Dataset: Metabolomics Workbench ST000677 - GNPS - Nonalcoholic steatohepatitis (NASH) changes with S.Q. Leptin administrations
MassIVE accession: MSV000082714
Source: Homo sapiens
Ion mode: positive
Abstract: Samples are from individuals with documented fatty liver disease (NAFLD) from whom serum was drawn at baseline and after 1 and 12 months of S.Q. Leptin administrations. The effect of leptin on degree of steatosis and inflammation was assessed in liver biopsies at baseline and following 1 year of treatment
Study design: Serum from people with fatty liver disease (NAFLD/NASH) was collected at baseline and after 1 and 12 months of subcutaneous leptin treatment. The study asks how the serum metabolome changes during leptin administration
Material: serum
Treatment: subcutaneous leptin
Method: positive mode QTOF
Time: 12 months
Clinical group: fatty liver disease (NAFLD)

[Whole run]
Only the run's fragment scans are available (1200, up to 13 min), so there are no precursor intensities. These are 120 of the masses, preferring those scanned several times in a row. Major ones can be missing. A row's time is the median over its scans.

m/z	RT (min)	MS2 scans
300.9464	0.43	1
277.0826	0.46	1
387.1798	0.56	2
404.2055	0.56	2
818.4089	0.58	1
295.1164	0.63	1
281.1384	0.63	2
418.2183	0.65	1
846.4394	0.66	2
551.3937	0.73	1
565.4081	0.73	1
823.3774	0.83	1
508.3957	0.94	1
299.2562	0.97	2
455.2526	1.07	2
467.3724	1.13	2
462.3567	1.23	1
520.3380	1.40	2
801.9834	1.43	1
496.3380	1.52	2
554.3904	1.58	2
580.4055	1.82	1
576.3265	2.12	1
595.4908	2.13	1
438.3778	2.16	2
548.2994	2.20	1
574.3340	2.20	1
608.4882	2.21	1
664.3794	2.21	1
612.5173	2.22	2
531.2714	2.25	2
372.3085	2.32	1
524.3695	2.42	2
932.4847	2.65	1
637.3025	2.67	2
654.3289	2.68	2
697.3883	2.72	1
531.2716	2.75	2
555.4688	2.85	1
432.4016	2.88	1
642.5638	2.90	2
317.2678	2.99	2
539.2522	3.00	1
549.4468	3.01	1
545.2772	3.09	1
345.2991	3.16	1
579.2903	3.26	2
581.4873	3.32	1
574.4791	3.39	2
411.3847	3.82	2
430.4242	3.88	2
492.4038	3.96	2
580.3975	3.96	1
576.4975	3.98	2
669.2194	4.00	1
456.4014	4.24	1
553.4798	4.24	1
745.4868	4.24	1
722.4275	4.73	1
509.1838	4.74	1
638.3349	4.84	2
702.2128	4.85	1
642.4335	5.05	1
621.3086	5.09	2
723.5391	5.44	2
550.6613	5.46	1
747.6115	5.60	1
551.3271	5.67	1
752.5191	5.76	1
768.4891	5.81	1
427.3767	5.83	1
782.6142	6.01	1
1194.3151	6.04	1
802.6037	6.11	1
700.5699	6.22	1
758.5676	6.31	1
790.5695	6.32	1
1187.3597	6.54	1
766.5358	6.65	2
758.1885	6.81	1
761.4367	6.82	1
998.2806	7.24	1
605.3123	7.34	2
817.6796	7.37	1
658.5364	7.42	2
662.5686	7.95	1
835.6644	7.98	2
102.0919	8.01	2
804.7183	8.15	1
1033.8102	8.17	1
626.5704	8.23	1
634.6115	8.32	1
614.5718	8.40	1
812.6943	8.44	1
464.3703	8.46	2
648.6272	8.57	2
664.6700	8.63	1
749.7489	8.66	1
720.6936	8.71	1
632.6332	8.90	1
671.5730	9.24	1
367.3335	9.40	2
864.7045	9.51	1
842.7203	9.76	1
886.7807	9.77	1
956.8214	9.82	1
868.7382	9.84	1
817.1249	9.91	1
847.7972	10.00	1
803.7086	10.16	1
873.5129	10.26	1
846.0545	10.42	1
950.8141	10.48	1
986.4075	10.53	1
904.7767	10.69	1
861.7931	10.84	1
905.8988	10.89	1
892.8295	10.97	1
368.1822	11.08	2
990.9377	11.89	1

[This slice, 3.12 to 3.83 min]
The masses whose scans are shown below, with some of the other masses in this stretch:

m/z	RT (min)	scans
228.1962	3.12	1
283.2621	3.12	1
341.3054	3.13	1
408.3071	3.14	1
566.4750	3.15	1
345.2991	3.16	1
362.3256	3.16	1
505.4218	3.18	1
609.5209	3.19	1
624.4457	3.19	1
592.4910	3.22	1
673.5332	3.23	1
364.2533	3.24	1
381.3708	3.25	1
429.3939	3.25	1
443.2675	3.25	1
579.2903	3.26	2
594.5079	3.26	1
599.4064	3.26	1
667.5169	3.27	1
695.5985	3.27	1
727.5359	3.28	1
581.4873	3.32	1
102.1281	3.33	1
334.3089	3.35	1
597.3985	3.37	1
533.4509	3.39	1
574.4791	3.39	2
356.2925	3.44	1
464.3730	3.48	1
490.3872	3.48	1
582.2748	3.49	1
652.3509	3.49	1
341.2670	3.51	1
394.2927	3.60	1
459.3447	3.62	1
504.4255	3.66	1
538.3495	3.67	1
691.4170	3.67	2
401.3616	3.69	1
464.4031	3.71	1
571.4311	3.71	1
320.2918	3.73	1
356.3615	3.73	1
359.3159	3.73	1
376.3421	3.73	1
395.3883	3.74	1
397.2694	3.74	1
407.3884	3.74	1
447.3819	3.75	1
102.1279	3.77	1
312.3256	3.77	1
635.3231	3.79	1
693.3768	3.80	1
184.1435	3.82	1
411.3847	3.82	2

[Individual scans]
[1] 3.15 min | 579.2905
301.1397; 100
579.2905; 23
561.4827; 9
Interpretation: Composition C32H44NaO8+; not identified further.
Assigned peaks: m/z 579.2905 C32H44NaO8+ precursor | m/z 301.1397 C16H22NaO4+

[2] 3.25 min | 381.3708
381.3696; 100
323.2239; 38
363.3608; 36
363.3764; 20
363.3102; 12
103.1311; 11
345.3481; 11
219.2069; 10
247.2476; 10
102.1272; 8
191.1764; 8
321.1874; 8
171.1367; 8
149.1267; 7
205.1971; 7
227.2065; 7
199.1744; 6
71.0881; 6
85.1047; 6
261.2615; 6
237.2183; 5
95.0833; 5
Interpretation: Mass differences fit H2O to 363.3608, 2 H2O to 345.3481. Fragments with one fitting formula: 102.1272 C6H16N+. No formula scored well. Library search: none.

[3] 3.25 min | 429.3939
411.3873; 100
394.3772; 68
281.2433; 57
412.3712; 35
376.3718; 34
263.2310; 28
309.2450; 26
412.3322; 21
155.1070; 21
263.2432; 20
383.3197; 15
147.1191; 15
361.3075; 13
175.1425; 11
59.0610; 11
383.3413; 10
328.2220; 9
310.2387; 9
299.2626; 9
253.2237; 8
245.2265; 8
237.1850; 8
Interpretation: Fragments with one fitting formula: 155.1070 C9H15O2+, 59.0610 C2H7N2+. No formula scored well. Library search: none.

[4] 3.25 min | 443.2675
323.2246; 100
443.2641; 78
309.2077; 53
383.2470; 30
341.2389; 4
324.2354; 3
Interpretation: Mass differences fit C2H4O2 to 383.2470. Tentative formulas, best first: C21H39N4O4S+ 0.14. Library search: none.

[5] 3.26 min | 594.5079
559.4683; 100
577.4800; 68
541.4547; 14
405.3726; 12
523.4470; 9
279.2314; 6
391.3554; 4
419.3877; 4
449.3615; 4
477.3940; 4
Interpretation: C36H68NO5+; most likely C36H64O5 as [M+NH4]+. No structure assigned.
Assigned peaks: m/z 577.4800 C36H65O5+ (NH3 lost) | m/z 559.4683 C36H63O4+ (H2O + NH3 lost) | m/z 523.4470 C36H59O2+ | m/z 419.3877 C28H51O2+ (C8H17NO3 lost) | m/z 405.3726 C27H49O2+ (C9H19NO3 lost) | m/z 391.3554 C26H47O2+ | m/z 279.2314 C18H31O2+

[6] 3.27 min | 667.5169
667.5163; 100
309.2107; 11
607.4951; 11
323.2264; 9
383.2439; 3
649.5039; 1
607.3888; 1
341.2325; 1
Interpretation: Mass differences fit C2H4O2 to 607.4951. Tentative formulas, best first: C36H77O6P2+ 0.56. The first would be C36H76O6P2 as [M+H]+. If C36H77O6P2+: assigned product ions: 649.5039 C36H75O5P2+, 607.4951 C34H73O4P2+, 383.2439 C18H41O4P2+. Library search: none.

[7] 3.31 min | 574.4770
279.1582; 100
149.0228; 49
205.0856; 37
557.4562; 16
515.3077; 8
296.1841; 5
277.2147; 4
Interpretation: Tentative composition C36H64NO4+.
Assigned peaks: m/z 557.4562 C36H61O4+ (NH3 lost) | m/z 296.1841 C16H26NO4+ | m/z 279.1582 C16H23O4+ | m/z 205.0856 C12H13O3+ | m/z 149.0228 C8H5O3+

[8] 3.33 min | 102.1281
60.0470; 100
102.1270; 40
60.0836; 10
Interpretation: Tentative composition C6H16N+. Some main peaks are unassigned, so the spectrum may be mixed.

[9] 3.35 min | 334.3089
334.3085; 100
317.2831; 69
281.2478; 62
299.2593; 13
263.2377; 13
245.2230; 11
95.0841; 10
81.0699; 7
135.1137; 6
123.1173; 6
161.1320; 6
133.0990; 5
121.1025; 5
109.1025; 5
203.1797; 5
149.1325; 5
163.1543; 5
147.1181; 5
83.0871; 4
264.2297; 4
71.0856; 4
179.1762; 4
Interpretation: Composition C22H40NO+; not identified further.

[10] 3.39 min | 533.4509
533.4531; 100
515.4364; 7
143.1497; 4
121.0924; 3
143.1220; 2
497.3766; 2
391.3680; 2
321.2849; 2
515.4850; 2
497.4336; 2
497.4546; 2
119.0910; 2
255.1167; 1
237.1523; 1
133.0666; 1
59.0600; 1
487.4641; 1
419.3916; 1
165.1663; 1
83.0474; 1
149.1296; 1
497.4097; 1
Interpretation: Fragments with one fitting formula: 59.0600 C2H7N2+. No formula scored well. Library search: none.

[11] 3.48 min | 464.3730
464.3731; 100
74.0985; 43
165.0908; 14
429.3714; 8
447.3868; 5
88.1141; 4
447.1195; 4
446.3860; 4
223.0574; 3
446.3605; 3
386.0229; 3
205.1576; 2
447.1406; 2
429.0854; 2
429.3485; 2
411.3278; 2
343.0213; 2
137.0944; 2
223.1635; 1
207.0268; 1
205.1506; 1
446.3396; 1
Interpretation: Tentative composition C28H50NO4+.

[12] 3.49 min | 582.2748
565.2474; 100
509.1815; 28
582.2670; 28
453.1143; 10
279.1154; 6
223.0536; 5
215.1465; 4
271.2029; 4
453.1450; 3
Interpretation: Tentative composition C29H46NO7P2+.
Assigned peaks: m/z 582.2670 C29H46NO7P2+ precursor | m/z 565.2474 C29H43O7P2+ (NH3 lost) | m/z 509.1815 C25H35O7P2+ (C4H11N lost)

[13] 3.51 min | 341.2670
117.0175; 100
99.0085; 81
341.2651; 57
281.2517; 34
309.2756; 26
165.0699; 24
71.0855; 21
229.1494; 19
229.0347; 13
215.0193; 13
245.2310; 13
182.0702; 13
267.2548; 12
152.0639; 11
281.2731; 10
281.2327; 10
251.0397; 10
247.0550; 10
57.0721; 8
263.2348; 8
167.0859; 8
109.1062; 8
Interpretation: C20H37O4+; most likely C20H36O4 as [M+H]+. No structure assigned.
Candidates for C20H36O4 [M+H]+, with the chance of each: Bis(2-ethylhexyl), CCCCC(CC)COC(=O)C=CC(=O)OCC(CC)CCCC 0.28 | 2-Butenedioic acid (2Z)-, dioctyl ester, CCCCCCCCOC(=O)C=CC(=O)OCCCCCCCC 0.05 | something else 0.67
Assigned peaks: m/z 341.2651 C20H37O4+ precursor | m/z 263.2348 C18H31O+ (C2H6O3 lost) | m/z 117.0175 C4H5O4+ | m/z 99.0085 C4H3O3+ | m/z 71.0855 C5H11+

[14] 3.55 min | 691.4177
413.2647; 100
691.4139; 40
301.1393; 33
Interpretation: Composition C40H60NaO8+; not identified further. A better scan would help confirm this.
Assigned peaks: m/z 691.4139 C40H60NaO8+ precursor | m/z 413.2647 C24H38NaO4+ | m/z 301.1393 C16H22NaO4+

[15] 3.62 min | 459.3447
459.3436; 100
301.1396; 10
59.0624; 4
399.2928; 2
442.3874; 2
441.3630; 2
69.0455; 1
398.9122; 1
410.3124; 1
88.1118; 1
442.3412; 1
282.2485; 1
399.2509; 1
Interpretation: Fragments with one fitting formula: 88.1118 C5H14N+, 69.0455 C3H5N2+. No formula scored well. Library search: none.

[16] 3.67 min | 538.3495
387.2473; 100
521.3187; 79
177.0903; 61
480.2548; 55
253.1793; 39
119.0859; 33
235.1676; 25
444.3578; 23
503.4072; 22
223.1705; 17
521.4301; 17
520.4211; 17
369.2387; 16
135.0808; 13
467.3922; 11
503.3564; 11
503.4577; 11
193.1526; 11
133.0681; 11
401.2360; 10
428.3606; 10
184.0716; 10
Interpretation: Fragments with one fitting formula: 135.0808 C9H11O+, 119.0859 C9H11+. No formula scored well. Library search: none.

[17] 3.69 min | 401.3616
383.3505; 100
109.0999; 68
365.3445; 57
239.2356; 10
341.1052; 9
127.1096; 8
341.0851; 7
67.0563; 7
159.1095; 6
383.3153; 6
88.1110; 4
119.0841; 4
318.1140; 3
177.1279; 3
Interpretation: Tentative composition C24H49O4+. Another ion of the same compound would help confirm this.
Assigned peaks: m/z 383.3505 C24H47O3+ (H2O lost) | m/z 239.2356 C16H31O+ (C8H18O3 lost) | m/z 109.0999 C8H13+

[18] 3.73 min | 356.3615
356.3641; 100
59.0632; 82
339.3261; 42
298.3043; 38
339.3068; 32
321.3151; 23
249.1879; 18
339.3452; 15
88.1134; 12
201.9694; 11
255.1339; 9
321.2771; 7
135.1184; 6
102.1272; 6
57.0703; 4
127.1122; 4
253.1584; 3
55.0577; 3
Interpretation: Fragments with one fitting formula: 127.1122 C8H15O+, 102.1272 C6H16N+, 57.0703 C4H9+. No formula scored well. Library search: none.

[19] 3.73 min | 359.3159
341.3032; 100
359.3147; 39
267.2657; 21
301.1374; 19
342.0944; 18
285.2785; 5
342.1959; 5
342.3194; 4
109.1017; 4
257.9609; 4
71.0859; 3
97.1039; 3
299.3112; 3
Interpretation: A weak lead: MG 18:0, C21H42O4, [M+H]+. A better scan would help confirm this.
Assigned peaks: m/z 359.3147 C21H43O4+ precursor | m/z 341.3032 C21H41O3+ (H2O lost) | m/z 285.2785 C18H37O2+ (C3H6O2 lost) | m/z 267.2657 C18H35O+ (C3H8O3 lost)

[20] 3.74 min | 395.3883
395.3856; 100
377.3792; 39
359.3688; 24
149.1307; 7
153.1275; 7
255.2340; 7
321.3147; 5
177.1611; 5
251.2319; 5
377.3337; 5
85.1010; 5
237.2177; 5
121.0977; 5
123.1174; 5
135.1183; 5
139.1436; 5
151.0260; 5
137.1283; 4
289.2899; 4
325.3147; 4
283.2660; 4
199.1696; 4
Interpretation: Tentative composition C26H51O2+.
Candidates for C26H50O2 [M+H]+, with the chance of each: 5-docosyloxolan-2-one, CCCCCCCCCCCCCCCCCCCCCCC1CCC(=O)O1 0.15 | something else 0.85
Assigned peaks: m/z 395.3856 C26H51O2+ precursor | m/z 377.3792 C26H49O+ (H2O lost) | m/z 359.3688 C26H47+ (2 H2O lost) | m/z 321.3147 C22H41O+ (C4H10O lost) | m/z 199.1696 C12H23O2+ (C14H28 lost) | m/z 153.1275 C10H17O+ | m/z 123.1174 C9H15+ | m/z 85.1010 C6H13+

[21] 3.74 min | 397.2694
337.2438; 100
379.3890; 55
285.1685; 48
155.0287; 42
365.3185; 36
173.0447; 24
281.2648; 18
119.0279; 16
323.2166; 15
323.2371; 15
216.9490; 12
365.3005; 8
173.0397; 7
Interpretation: Appears at about the same time as scan 19, and the two masses fit one molecule, C21H42O4, as [M+H]+ there and [M+K]+ here. That would make the ion C21H42KO4+.

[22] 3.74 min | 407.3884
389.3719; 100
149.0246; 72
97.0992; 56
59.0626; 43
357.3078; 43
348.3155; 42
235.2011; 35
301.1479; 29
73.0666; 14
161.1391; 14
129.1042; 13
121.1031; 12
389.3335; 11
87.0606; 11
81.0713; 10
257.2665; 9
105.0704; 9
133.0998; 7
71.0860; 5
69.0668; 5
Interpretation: Mass differences fit C3H9N to 348.3155. Fragments with one fitting formula: 161.1391 C6H17N4O+, 105.0704 C8H9+. No formula scored well. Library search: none.

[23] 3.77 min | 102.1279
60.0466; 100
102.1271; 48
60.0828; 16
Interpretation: Tentative composition C6H16N+.

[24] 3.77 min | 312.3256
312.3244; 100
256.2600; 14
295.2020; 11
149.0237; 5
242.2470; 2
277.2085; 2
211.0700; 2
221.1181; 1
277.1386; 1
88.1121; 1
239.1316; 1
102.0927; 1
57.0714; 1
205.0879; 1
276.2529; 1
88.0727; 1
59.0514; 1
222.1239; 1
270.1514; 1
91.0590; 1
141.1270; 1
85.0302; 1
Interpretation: Tentative composition C20H42NO+. A better scan would help confirm this.

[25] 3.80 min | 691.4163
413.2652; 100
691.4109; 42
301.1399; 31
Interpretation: Tentative composition C40H60NaO8+. A better scan would help confirm this.
Assigned peaks: m/z 691.4109 C40H60NaO8+ precursor | m/z 301.1399 C16H22NaO4+

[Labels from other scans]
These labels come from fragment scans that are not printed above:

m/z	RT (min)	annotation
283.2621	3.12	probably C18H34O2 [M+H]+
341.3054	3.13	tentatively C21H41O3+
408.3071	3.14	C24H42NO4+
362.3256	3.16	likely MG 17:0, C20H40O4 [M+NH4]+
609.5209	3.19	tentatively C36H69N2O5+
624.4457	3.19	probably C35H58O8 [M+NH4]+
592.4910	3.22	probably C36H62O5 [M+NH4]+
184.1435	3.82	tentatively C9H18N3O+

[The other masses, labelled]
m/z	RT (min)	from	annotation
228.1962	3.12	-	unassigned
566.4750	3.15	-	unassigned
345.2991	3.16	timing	probably [M+H]+ of the molecule that gives 362.3256 (likely MG 17:0)
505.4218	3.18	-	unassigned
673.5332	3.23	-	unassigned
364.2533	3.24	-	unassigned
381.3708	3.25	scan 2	unassigned
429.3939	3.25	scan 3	unassigned
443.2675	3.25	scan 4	unassigned
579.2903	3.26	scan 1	C32H44NaO8+
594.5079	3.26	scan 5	probably C36H64O5 [M+NH4]+
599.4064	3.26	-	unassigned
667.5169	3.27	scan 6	unassigned
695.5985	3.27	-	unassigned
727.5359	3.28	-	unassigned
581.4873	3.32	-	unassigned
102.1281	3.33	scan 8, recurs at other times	tentatively C6H16N+ (the spectrum may be mixed) (perhaps background, or a peak's tail)
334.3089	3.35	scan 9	probably C22H40NO+
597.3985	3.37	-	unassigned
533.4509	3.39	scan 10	unassigned
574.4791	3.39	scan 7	tentatively C36H64NO4+
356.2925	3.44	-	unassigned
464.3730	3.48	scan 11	tentatively C28H50NO4+
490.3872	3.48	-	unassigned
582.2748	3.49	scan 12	tentatively C29H46NO7P2+
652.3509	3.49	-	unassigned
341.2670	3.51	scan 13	probably C20H36O4 [M+H]+
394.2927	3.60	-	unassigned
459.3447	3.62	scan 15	unassigned
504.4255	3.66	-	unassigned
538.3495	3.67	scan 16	unassigned
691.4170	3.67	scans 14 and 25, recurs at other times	probably C40H60NaO8+ (perhaps background, or a peak's tail)
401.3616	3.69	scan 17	tentatively C24H49O4+
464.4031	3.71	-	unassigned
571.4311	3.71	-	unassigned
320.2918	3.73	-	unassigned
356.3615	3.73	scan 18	unassigned
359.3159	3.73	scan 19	tentatively MG 18:0, C21H42O4 [M+H]+
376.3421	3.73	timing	probably [M+NH4]+ of the molecule that gives 359.3159 (tentatively MG 18:0)
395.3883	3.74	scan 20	tentatively C26H51O2+
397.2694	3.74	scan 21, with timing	probably [M+K]+ of the molecule that gives 359.3159 (tentatively MG 18:0)
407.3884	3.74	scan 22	unassigned
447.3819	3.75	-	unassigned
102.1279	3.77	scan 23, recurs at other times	tentatively C6H16N+ (perhaps background, or a peak's tail)
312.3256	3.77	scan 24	tentatively C20H42NO+
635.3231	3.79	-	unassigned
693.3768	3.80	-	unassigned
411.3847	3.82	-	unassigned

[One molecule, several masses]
- At 3.16 min, 2 masses probably come from one molecule, likely MG 17:0 (C20H40O4): 362.3256 [M+NH4]+ and 345.2991 [M+H]+.
- At 3.73 min, 3 masses probably come from one molecule, tentatively MG 18:0 (C21H42O4): 359.3159 [M+H]+, 376.3421 [M+NH4]+ and 397.2694 [M+K]+.